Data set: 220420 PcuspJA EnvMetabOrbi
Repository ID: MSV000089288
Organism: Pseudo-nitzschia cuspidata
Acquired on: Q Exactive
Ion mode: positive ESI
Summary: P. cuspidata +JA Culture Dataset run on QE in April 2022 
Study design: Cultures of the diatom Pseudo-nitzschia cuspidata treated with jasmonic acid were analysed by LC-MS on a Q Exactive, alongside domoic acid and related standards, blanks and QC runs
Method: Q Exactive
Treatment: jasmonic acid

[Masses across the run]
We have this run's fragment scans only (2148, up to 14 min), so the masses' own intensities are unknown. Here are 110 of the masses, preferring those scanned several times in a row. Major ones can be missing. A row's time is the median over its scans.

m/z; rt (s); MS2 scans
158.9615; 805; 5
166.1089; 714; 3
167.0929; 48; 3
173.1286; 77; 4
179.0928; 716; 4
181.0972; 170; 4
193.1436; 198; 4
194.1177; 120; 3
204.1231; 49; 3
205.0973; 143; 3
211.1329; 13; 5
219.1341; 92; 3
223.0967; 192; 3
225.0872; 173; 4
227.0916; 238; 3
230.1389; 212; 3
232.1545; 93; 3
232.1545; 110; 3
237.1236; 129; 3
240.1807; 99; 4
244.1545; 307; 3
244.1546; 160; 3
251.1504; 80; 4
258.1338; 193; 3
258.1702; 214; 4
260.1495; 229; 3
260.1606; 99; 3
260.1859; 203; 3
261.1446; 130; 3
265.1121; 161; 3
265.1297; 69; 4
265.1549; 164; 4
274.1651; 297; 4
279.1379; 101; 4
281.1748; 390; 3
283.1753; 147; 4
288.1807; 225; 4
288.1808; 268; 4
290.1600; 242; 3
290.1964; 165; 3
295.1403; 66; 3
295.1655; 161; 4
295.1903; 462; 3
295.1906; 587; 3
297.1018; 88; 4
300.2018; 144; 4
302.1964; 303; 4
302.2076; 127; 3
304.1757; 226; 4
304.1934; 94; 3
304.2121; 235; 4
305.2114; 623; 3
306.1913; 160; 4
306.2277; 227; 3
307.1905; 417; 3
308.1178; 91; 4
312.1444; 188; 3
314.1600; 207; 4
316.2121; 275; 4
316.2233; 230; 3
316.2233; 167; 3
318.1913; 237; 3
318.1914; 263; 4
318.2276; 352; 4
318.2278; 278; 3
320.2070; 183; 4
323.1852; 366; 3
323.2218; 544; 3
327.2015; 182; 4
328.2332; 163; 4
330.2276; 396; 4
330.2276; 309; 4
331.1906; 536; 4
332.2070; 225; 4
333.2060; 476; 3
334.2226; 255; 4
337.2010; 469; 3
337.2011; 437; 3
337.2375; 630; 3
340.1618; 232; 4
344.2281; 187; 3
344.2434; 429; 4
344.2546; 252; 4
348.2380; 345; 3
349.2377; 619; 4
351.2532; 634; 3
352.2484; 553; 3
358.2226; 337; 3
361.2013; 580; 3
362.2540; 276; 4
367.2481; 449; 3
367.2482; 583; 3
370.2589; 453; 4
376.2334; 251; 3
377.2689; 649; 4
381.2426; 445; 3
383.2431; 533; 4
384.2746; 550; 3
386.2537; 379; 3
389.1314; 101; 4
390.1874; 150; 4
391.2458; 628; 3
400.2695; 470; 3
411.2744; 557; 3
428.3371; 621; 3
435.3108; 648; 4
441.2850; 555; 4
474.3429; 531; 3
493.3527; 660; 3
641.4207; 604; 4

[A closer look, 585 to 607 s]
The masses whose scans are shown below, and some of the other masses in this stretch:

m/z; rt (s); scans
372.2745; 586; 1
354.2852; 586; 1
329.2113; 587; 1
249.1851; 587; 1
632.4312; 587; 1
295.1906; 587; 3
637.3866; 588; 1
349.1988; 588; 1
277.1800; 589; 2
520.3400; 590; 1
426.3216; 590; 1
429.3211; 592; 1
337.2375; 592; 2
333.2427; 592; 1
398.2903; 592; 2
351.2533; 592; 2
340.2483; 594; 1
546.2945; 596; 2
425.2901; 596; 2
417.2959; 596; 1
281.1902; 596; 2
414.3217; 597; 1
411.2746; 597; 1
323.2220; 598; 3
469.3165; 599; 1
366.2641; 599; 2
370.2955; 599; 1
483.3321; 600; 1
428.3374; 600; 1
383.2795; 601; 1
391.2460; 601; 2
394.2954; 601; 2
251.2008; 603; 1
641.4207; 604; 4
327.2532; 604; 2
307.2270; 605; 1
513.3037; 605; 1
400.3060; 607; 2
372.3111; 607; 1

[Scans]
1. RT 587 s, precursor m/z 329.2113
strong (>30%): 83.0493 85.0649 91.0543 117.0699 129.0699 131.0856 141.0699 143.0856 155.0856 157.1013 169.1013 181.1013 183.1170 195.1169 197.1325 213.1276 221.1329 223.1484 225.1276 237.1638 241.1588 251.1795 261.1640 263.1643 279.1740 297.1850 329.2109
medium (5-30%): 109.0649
Ion formula C21H29O3+; adduct and structure open.
Peak assignments:
- 83.0493 C5H7O+
- 85.0649 C5H9O+
- 91.0543 C7H7+
- 109.0649 C7H9O+
- 117.0699 C9H9+
- 129.0699 C10H9+
- 131.0856 C10H11+
- 141.0699 C11H9+
- 143.0856 C11H11+
- 155.0856 C12H11+
- 157.1013 C12H13+
- 169.1013 C13H13+
- 181.1013 C14H13+
- 183.1170 C14H15+
- 195.1169 C15H15+
- 197.1325 C15H17+
- 213.1276 C15H17O+
- 223.1484 C17H19+
- 225.1276 C16H17O+
- 237.1638 C18H21+
- 241.1588 C17H21O+
- 251.1795 C19H23+
- 261.1640 C20H21+
- 263.1643 C16H23O3+
- 279.1740 C20H23O+
- 297.1850 C20H25O2+
- 329.2109 C21H29O3+ (precursor)

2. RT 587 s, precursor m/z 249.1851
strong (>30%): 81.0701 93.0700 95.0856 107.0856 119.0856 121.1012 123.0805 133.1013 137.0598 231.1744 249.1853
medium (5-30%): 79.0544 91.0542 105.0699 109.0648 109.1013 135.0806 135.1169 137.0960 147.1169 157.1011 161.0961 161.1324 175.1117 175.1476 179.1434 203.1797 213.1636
Ion formula C16H25O2+; adduct and structure open.
Peak assignments:
- 79.0544 C6H7+
- 81.0701 C6H9+
- 91.0542 C7H7+
- 93.0700 C7H9+
- 95.0856 C7H11+
- 105.0699 C8H9+
- 107.0856 C8H11+
- 109.0648 C7H9O+
- 109.1013 C8H13+
- 119.0856 C9H11+
- 135.0806 C9H11O+
- 135.1169 C10H15+
- 137.0598 C8H9O2+
- 147.1169 C11H15+
- 161.0961 C11H13O+
- 161.1324 C12H17+
- 175.1117 C12H15O+
- 175.1476 C13H19+
- 179.1434 C12H19O+
- 203.1797 C15H23+
- 213.1636 C16H21+
- 231.1744 C16H23O+
- 249.1853 C16H25O2+ (precursor)

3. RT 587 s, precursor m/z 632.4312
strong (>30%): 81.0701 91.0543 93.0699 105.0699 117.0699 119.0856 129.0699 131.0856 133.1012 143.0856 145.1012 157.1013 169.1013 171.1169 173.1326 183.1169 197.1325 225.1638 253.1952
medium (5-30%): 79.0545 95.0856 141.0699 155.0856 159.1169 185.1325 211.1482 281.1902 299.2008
Ranked ion formulas (unconfirmed): C40H58NO5+ 0.77. If C40H58NO5+: assigned ions: 299.2008 C20H27O2+, 281.1902 C20H25O+, 253.1952 C19H25+, 225.1638 C17H21+, 211.1482 C16H19+, 197.1325 C15H17+, 185.1325 C14H17+, 183.1169 C14H15+, 173.1326 C13H17+, 171.1169 C13H15+, 169.1013 C13H13+, 159.1169 C12H15+, 157.1013 C12H13+, 155.0856 C12H11+, 145.1012 C11H13+, 143.0856 C11H11+, 141.0699 C11H9+, 131.0856 C10H11+, 129.0699 C10H9+, 119.0856 C9H11+, 117.0699 C9H9+, 105.0699 C8H9+, 95.0856 C7H11+, 93.0699 C7H9+, 91.0543 C7H7+, 81.0701 C6H9+, 79.0545 C6H7+.

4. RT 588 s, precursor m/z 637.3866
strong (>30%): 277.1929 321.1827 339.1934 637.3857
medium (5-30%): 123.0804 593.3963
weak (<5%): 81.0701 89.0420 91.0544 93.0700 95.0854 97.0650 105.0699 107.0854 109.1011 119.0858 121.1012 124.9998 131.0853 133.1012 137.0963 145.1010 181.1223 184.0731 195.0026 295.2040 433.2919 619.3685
Losses from the precursor: CO2 to 593.3963.

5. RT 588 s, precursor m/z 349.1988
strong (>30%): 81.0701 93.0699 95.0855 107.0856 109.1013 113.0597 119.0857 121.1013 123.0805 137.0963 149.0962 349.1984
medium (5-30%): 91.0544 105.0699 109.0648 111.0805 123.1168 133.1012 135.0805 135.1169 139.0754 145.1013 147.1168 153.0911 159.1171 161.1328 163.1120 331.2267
Best ion formula, uncertain: C18H30NaO5+. This spectrum alone may not be enough to confirm it.
Peak assignments:
- 81.0701 C6H9+
- 91.0544 C7H7+
- 93.0699 C7H9+
- 95.0855 C7H11+
- 105.0699 C8H9+
- 107.0856 C8H11+
- 109.0648 C7H9O+
- 109.1013 C8H13+
- 111.0805 C7H11O+
- 113.0597 C6H9O2+
- 119.0857 C9H11+
- 123.1168 C9H15+
- 135.0805 C9H11O+
- 135.1169 C10H15+
- 139.0754 C8H11O2+
- 145.1013 C11H13+
- 147.1168 C11H15+
- 149.0962 C10H13O+
- 153.0911 C9H13O2+
- 159.1171 C12H15+
- 161.1328 C12H17+
- 163.1120 C11H15O+
- 349.1984 C18H30NaO5+ (precursor)

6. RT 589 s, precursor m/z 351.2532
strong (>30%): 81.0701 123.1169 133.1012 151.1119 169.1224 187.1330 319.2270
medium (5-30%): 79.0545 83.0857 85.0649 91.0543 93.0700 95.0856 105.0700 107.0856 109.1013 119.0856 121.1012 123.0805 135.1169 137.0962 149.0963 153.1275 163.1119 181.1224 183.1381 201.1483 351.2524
Ion formula C21H35O4+; adduct and structure open.
Peak assignments:
- 79.0545 C6H7+
- 81.0701 C6H9+
- 83.0857 C6H11+
- 85.0649 C5H9O+
- 91.0543 C7H7+
- 93.0700 C7H9+
- 95.0856 C7H11+
- 105.0700 C8H9+
- 107.0856 C8H11+
- 109.1013 C8H13+
- 119.0856 C9H11+
- 123.1169 C9H15+
- 135.1169 C10H15+
- 149.0963 C10H13O+
- 151.1119 C10H15O+
- 153.1275 C10H17O+
- 163.1119 C11H15O+
- 169.1224 C10H17O2+
- 181.1224 C11H17O2+
- 183.1381 C11H19O2+
- 187.1330 C10H19O3+
- 201.1483 C11H21O3+
- 319.2270 C20H31O3+
- 351.2524 C21H35O4+ (precursor)

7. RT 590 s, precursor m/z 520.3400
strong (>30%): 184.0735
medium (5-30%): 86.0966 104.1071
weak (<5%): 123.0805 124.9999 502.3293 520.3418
Fragments are those of a lysophosphatidylcholine. Mass fits LPC 18:2, C26H50NO7P, as [M+H]+. Double-bond position and branching are not determined.
Peak assignments:
- 86.0966 C5H12N+
- 104.1071 C5H14NO+
- 124.9999 C2H6O4P+
- 184.0735 C5H15NO4P+
- 520.3418 C26H51NO7P+ (precursor)

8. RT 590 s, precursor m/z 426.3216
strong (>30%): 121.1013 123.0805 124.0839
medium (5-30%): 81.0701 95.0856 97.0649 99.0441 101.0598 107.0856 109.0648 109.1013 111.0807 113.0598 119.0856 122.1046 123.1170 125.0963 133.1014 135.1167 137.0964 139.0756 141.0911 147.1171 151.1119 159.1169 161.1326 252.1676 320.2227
Likely formula C24H40O5 ([M+NH4]+, ion C24H44NO5+).
Peak assignments:
- 81.0701 C6H9+
- 95.0856 C7H11+
- 97.0649 C6H9O+
- 99.0441 C5H7O2+
- 101.0598 C5H9O2+
- 107.0856 C8H11+
- 109.0648 C7H9O+
- 109.1013 C8H13+
- 111.0807 C7H11O+
- 113.0598 C6H9O2+
- 119.0856 C9H11+
- 123.1170 C9H15+
- 125.0963 C8H13O+
- 135.1167 C10H15+
- 139.0756 C8H11O2+
- 141.0911 C8H13O2+
- 147.1171 C11H15+
- 151.1119 C10H15O+
- 159.1169 C12H15+
- 161.1326 C12H17+

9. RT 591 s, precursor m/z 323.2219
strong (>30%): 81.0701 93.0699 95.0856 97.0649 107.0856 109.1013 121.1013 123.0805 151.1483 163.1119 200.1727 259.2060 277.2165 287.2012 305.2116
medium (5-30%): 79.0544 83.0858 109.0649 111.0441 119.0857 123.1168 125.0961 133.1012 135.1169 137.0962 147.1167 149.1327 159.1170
Level 3: related to the [M+H]+ ion of a known compound, CC1=C(CCC(C)CC(=O)O)C2(C)CCCC(C)(C)C2C(=O)C1, with +O -CH2 (+1.9793 Da). That gives C19H30O4 ([M+H]+). The formula is firmer than the structure.
Peak assignments:
- 79.0544 C6H7+
- 81.0701 C6H9+
- 83.0858 C6H11+
- 93.0699 C7H9+
- 95.0856 C7H11+
- 97.0649 C6H9O+
- 107.0856 C8H11+
- 109.0649 C7H9O+
- 109.1013 C8H13+
- 111.0441 C6H7O2+
- 119.0857 C9H11+
- 123.1168 C9H15+
- 125.0961 C8H13O+
- 135.1169 C10H15+
- 147.1167 C11H15+
- 149.1327 C11H17+
- 159.1170 C12H15+
- 163.1119 C11H15O+
- 259.2060 C18H27O+
- 277.2165 C18H29O2+
- 287.2012 C19H27O2+
- 305.2116 C19H29O3+

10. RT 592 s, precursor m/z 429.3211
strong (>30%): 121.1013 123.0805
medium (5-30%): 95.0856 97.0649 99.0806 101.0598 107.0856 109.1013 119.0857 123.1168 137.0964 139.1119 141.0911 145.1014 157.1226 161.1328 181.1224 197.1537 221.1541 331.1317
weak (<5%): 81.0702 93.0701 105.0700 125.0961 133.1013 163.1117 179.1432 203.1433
Best ion formula, uncertain: C24H45O6+.
Peak assignments:
- 81.0702 C6H9+
- 93.0701 C7H9+
- 95.0856 C7H11+
- 97.0649 C6H9O+
- 99.0806 C6H11O+
- 101.0598 C5H9O2+
- 105.0700 C8H9+
- 107.0856 C8H11+
- 109.1013 C8H13+
- 119.0857 C9H11+
- 123.1168 C9H15+
- 125.0961 C8H13O+
- 139.1119 C9H15O+
- 141.0911 C8H13O2+
- 145.1014 C11H13+
- 157.1226 C9H17O2+
- 161.1328 C12H17+
- 163.1117 C11H15O+
- 179.1432 C12H19O+
- 181.1224 C11H17O2+
- 197.1537 C12H21O2+
- 203.1433 C14H19O+
- 221.1541 C14H21O2+

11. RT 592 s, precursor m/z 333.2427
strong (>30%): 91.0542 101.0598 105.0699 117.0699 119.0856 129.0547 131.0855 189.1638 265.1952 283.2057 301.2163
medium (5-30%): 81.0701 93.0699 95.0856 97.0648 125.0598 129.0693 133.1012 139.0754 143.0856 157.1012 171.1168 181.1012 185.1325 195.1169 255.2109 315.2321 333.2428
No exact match. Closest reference: PGB1, CCCCCC(O)C=CC1=C(CCCCCCC(=O)O)C(=O)CC1 ([M+H-H2O]+ 319.2268), shifted by +14.0157 (+CH2). That gives C21H33O3+. The link is tentative.
Peak assignments:
- 81.0701 C6H9+
- 91.0542 C7H7+
- 93.0699 C7H9+
- 95.0856 C7H11+
- 97.0648 C6H9O+
- 101.0598 C5H9O2+
- 105.0699 C8H9+
- 117.0699 C9H9+
- 119.0856 C9H11+
- 129.0547 C6H9O3+
- 129.0693 C10H9+
- 131.0855 C10H11+
- 143.0856 C11H11+
- 157.1012 C12H13+
- 171.1168 C13H15+
- 181.1012 C14H13+
- 185.1325 C14H17+
- 255.2109 C19H27+
- 265.1952 C20H25+
- 283.2057 C20H27O+
- 301.2163 C20H29O2+
- 315.2321 C21H31O2+
- 333.2428 C21H33O3+ (precursor)

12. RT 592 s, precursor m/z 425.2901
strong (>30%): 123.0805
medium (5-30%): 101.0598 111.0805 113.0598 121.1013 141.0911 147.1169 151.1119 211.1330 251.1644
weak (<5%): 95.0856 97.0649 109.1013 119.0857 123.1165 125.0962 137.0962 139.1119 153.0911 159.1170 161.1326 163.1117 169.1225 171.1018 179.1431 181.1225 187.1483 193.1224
Ion formula C24H41O6+; adduct and structure open.
Peak assignments:
- 95.0856 C7H11+
- 101.0598 C5H9O2+
- 109.1013 C8H13+
- 111.0805 C7H11O+
- 113.0598 C6H9O2+
- 119.0857 C9H11+
- 125.0962 C8H13O+
- 139.1119 C9H15O+
- 141.0911 C8H13O2+
- 147.1169 C11H15+
- 151.1119 C10H15O+
- 159.1170 C12H15+
- 169.1225 C10H17O2+
- 181.1225 C11H17O2+
- 193.1224 C12H17O2+
- 211.1330 C12H19O3+
- 251.1644 C15H23O3+

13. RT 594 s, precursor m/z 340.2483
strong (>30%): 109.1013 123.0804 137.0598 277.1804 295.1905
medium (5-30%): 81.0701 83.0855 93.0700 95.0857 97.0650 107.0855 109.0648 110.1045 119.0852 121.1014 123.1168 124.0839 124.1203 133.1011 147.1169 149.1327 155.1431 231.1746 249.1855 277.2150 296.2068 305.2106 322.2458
Appears at about the same time as scan 9, and together they fit one molecule, C19H30O4, as [M+H]+ there and [M+NH4]+ here. So this ion is probably C19H34NO4+.
Peak assignments:
- 81.0701 C6H9+
- 83.0855 C6H11+
- 93.0700 C7H9+
- 95.0857 C7H11+
- 97.0650 C6H9O+
- 107.0855 C8H11+
- 109.0648 C7H9O+
- 109.1013 C8H13+
- 119.0852 C9H11+
- 123.1168 C9H15+
- 137.0598 C8H9O2+
- 147.1169 C11H15+
- 149.1327 C11H17+
- 155.1431 C10H19O+
- 231.1746 C16H23O+
- 249.1855 C16H25O2+
- 277.1804 C17H25O3+
- 295.1905 C17H27O4+
- 305.2106 C19H29O3+

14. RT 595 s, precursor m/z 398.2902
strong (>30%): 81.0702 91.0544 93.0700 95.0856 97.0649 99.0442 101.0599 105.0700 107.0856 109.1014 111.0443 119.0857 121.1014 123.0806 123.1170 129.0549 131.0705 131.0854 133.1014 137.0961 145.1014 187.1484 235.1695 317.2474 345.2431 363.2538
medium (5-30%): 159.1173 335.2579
Likely formula C22H36O5 ([M+NH4]+, ion C22H40NO5+).
Peak assignments:
- 81.0702 C6H9+
- 91.0544 C7H7+
- 93.0700 C7H9+
- 95.0856 C7H11+
- 97.0649 C6H9O+
- 99.0442 C5H7O2+
- 101.0599 C5H9O2+
- 105.0700 C8H9+
- 107.0856 C8H11+
- 109.1014 C8H13+
- 111.0443 C6H7O2+
- 119.0857 C9H11+
- 123.1170 C9H15+
- 129.0549 C6H9O3+
- 131.0705 C6H11O3+
- 131.0854 C10H11+
- 145.1014 C11H13+
- 159.1173 C12H15+
- 187.1484 C14H19+
- 235.1695 C15H23O2+
- 317.2474 C21H33O2+
- 335.2579 C21H35O3+
- 345.2431 C22H33O3+
- 363.2538 C22H35O4+

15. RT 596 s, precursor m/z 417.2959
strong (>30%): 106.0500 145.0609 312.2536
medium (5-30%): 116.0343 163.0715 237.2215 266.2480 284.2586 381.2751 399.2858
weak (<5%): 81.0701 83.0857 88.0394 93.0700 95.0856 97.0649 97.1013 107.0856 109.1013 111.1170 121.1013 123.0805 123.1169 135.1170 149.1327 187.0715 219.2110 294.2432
Likely formula C21H40N2O6 ([M+H]+, ion C21H41N2O6+).
Chance of each structure for C21H40N2O6 [M+H]+:
- CCCCCCCCCCCCCC(O)CC(=O)NCC(=O)NC(CO)C(=O)O (in silico) 15%
- CC(C)CCCCCCCCCCC(O)CC(=O)NCC(=O)NC(CO)C(=O)O (in silico) 6%
- none of these 79%
Peak assignments:
- 83.0857 C6H11+
- 88.0394 C3H6NO2+
- 97.1013 C7H13+
- 106.0500 C3H8NO3+
- 116.0343 C4H6NO3+
- 145.0609 C5H9N2O3+
- 163.0715 C5H11N2O4+
- 187.0715 C7H11N2O4+
- 237.2215 C16H29O+
- 266.2480 C17H32NO+
- 284.2586 C17H34NO2+
- 312.2536 C18H34NO3+
- 381.2751 C21H37N2O4+
- 399.2858 C21H39N2O5+

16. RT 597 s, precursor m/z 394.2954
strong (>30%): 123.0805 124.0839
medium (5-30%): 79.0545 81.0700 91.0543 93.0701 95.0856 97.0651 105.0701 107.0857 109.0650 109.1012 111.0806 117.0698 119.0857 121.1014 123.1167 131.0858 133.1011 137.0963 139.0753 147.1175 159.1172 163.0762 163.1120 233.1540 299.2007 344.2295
Ion formula C23H40NO4+; adduct and structure open.
Peak assignments:
- 79.0545 C6H7+
- 81.0700 C6H9+
- 91.0543 C7H7+
- 93.0701 C7H9+
- 95.0856 C7H11+
- 97.0651 C6H9O+
- 105.0701 C8H9+
- 107.0857 C8H11+
- 109.0650 C7H9O+
- 109.1012 C8H13+
- 111.0806 C7H11O+
- 117.0698 C9H9+
- 119.0857 C9H11+
- 123.1167 C9H15+
- 131.0858 C10H11+
- 139.0753 C8H11O2+
- 147.1175 C11H15+
- 159.1172 C12H15+
- 163.0762 C10H11O2+
- 163.1120 C11H15O+
- 233.1540 C15H21O2+
- 299.2007 C20H27O2+

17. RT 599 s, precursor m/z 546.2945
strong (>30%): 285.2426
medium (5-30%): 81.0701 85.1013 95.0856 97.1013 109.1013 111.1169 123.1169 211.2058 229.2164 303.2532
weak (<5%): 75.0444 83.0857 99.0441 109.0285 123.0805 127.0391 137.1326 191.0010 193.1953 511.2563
Tentatively the lipid SQMG 14:0 (C23H44O11S, [M+NH4]+).
Peak assignments:
- 81.0701 C6H9+
- 85.1013 C6H13+
- 95.0856 C7H11+
- 97.1013 C7H13+
- 109.1013 C8H13+
- 111.1169 C8H15+
- 123.1169 C9H15+
- 137.1326 C10H17+
- 211.2058 C14H27O+
- 229.2164 C14H29O2+
- 285.2426 C17H33O3+
- 303.2532 C17H35O4+

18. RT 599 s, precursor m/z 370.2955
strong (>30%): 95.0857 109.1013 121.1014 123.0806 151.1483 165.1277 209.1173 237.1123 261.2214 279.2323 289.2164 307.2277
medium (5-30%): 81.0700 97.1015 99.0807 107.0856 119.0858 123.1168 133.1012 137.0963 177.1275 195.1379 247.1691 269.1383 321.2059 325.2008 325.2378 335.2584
Likely formula C21H36O4 ([M+NH4]+, ion C21H40NO4+).
Peak assignments:
- 81.0700 C6H9+
- 95.0857 C7H11+
- 97.1015 C7H13+
- 99.0807 C6H11O+
- 107.0856 C8H11+
- 109.1013 C8H13+
- 119.0858 C9H11+
- 123.1168 C9H15+
- 151.1483 C11H19+
- 165.1277 C11H17O+
- 177.1275 C12H17O+
- 195.1379 C12H19O2+
- 261.2214 C18H29O+
- 279.2323 C18H31O2+
- 289.2164 C19H29O2+
- 307.2277 C19H31O3+
- 325.2378 C19H33O4+
- 335.2584 C21H35O3+

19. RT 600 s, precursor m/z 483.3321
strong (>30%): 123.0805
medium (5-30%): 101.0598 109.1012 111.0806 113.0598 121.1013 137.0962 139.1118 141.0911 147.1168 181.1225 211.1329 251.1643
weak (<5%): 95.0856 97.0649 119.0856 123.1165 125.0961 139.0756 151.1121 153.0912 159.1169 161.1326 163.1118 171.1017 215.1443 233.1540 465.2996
Best ion formula, uncertain: C27H47O7+.
Peak assignments:
- 95.0856 C7H11+
- 97.0649 C6H9O+
- 101.0598 C5H9O2+
- 109.1012 C8H13+
- 111.0806 C7H11O+
- 113.0598 C6H9O2+
- 125.0961 C8H13O+
- 139.0756 C8H11O2+
- 139.1118 C9H15O+
- 141.0911 C8H13O2+
- 147.1168 C11H15+
- 161.1326 C12H17+
- 181.1225 C11H17O2+
- 211.1329 C12H19O3+
- 251.1643 C15H23O3+

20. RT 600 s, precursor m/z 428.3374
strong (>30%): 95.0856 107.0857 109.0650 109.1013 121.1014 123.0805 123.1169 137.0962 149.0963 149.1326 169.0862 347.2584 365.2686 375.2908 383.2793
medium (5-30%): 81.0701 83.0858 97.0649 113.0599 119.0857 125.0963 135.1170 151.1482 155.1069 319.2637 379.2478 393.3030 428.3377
Ion formula C24H46NO5+; adduct and structure open.
Peak assignments:
- 81.0701 C6H9+
- 83.0858 C6H11+
- 95.0856 C7H11+
- 97.0649 C6H9O+
- 107.0857 C8H11+
- 109.0650 C7H9O+
- 109.1013 C8H13+
- 113.0599 C6H9O2+
- 119.0857 C9H11+
- 123.1169 C9H15+
- 125.0963 C8H13O+
- 135.1170 C10H15+
- 149.0963 C10H13O+
- 149.1326 C11H17+
- 151.1482 C11H19+
- 155.1069 C9H15O2+
- 169.0862 C9H13O3+
- 319.2637 C21H35O2+
- 347.2584 C22H35O3+
- 365.2686 C22H37O4+
- 375.2908 C24H39O3+
- 383.2793 C22H39O5+
- 428.3377 C24H46NO5+ (precursor)

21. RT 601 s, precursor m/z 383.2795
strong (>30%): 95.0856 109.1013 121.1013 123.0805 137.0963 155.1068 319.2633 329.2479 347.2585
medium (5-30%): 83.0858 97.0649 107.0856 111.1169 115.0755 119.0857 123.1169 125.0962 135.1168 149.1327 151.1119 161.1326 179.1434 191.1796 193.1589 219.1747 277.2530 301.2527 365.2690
Ion formula C22H39O5+; adduct and structure open.
Peak assignments:
- 83.0858 C6H11+
- 95.0856 C7H11+
- 97.0649 C6H9O+
- 107.0856 C8H11+
- 109.1013 C8H13+
- 111.1169 C8H15+
- 115.0755 C6H11O2+
- 119.0857 C9H11+
- 123.1169 C9H15+
- 125.0962 C8H13O+
- 135.1168 C10H15+
- 149.1327 C11H17+
- 151.1119 C10H15O+
- 155.1068 C9H15O2+
- 161.1326 C12H17+
- 179.1434 C12H19O+
- 191.1796 C14H23+
- 193.1589 C13H21O+
- 219.1747 C15H23O+
- 277.2530 C19H33O+
- 301.2527 C21H33O+
- 319.2633 C21H35O2+
- 329.2479 C22H33O2+
- 347.2585 C22H35O3+
- 365.2690 C22H37O4+

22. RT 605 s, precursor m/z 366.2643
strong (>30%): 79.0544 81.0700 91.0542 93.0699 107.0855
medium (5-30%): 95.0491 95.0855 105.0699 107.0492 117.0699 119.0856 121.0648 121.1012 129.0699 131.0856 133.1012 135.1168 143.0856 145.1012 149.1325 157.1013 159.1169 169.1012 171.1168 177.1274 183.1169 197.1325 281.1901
Ion formula C21H36NO4+; adduct and structure open.
Peak assignments:
- 79.0544 C6H7+
- 81.0700 C6H9+
- 91.0542 C7H7+
- 93.0699 C7H9+
- 95.0491 C6H7O+
- 95.0855 C7H11+
- 105.0699 C8H9+
- 107.0492 C7H7O+
- 107.0855 C8H11+
- 117.0699 C9H9+
- 119.0856 C9H11+
- 121.0648 C8H9O+
- 129.0699 C10H9+
- 131.0856 C10H11+
- 135.1168 C10H15+
- 143.0856 C11H11+
- 145.1012 C11H13+
- 149.1325 C11H17+
- 157.1013 C12H13+
- 159.1169 C12H15+
- 169.1012 C13H13+
- 171.1168 C13H15+
- 177.1274 C12H17O+
- 183.1169 C14H15+
- 197.1325 C15H17+
- 281.1901 C20H25O+

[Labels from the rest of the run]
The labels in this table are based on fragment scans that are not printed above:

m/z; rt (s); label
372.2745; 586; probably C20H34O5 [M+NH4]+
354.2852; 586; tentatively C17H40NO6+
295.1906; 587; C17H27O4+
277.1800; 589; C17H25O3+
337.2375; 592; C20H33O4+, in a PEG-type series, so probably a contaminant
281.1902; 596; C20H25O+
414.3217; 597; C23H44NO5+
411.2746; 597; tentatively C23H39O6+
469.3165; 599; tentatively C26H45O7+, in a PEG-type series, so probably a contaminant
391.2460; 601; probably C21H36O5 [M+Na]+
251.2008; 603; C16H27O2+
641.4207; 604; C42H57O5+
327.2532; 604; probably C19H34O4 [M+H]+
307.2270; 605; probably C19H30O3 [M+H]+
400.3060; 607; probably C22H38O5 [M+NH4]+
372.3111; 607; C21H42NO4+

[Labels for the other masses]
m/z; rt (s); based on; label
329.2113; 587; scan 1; C21H29O3+
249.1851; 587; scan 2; C16H25O2+
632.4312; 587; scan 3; unassigned
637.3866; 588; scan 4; unassigned
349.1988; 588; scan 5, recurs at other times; tentatively C18H30NaO5+ (perhaps background, or a peak's tail)
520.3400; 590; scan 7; LPC 18:2, C26H50NO7P [M+H]+
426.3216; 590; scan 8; probably C24H40O5 [M+NH4]+
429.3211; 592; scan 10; tentatively C24H45O6+
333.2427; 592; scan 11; C21H33O3+
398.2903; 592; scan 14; probably C22H36O5 [M+NH4]+
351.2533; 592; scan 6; C21H35O4+
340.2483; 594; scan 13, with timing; probably [M+NH4]+ of the molecule that gives 323.2220 (C19H30O4)
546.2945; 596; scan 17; tentatively SQMG 14:0, C23H44O11S [M+NH4]+
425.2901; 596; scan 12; C24H41O6+, in a PEG-type series, so probably a contaminant
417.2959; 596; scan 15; probably C21H40N2O6 [M+H]+
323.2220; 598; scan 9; probably C19H30O4 [M+H]+
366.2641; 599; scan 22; C21H36NO4+
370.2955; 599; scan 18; probably C21H36O4 [M+NH4]+
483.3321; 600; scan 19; tentatively C27H47O7+
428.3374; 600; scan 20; C24H46NO5+
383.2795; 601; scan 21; C22H39O5+
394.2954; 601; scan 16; C23H40NO4+
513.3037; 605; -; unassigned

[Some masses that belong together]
- At 598 s, 2 masses probably come from one molecule, C19H30O4: 323.2220 [M+H]+ and 340.2483 [M+NH4]+.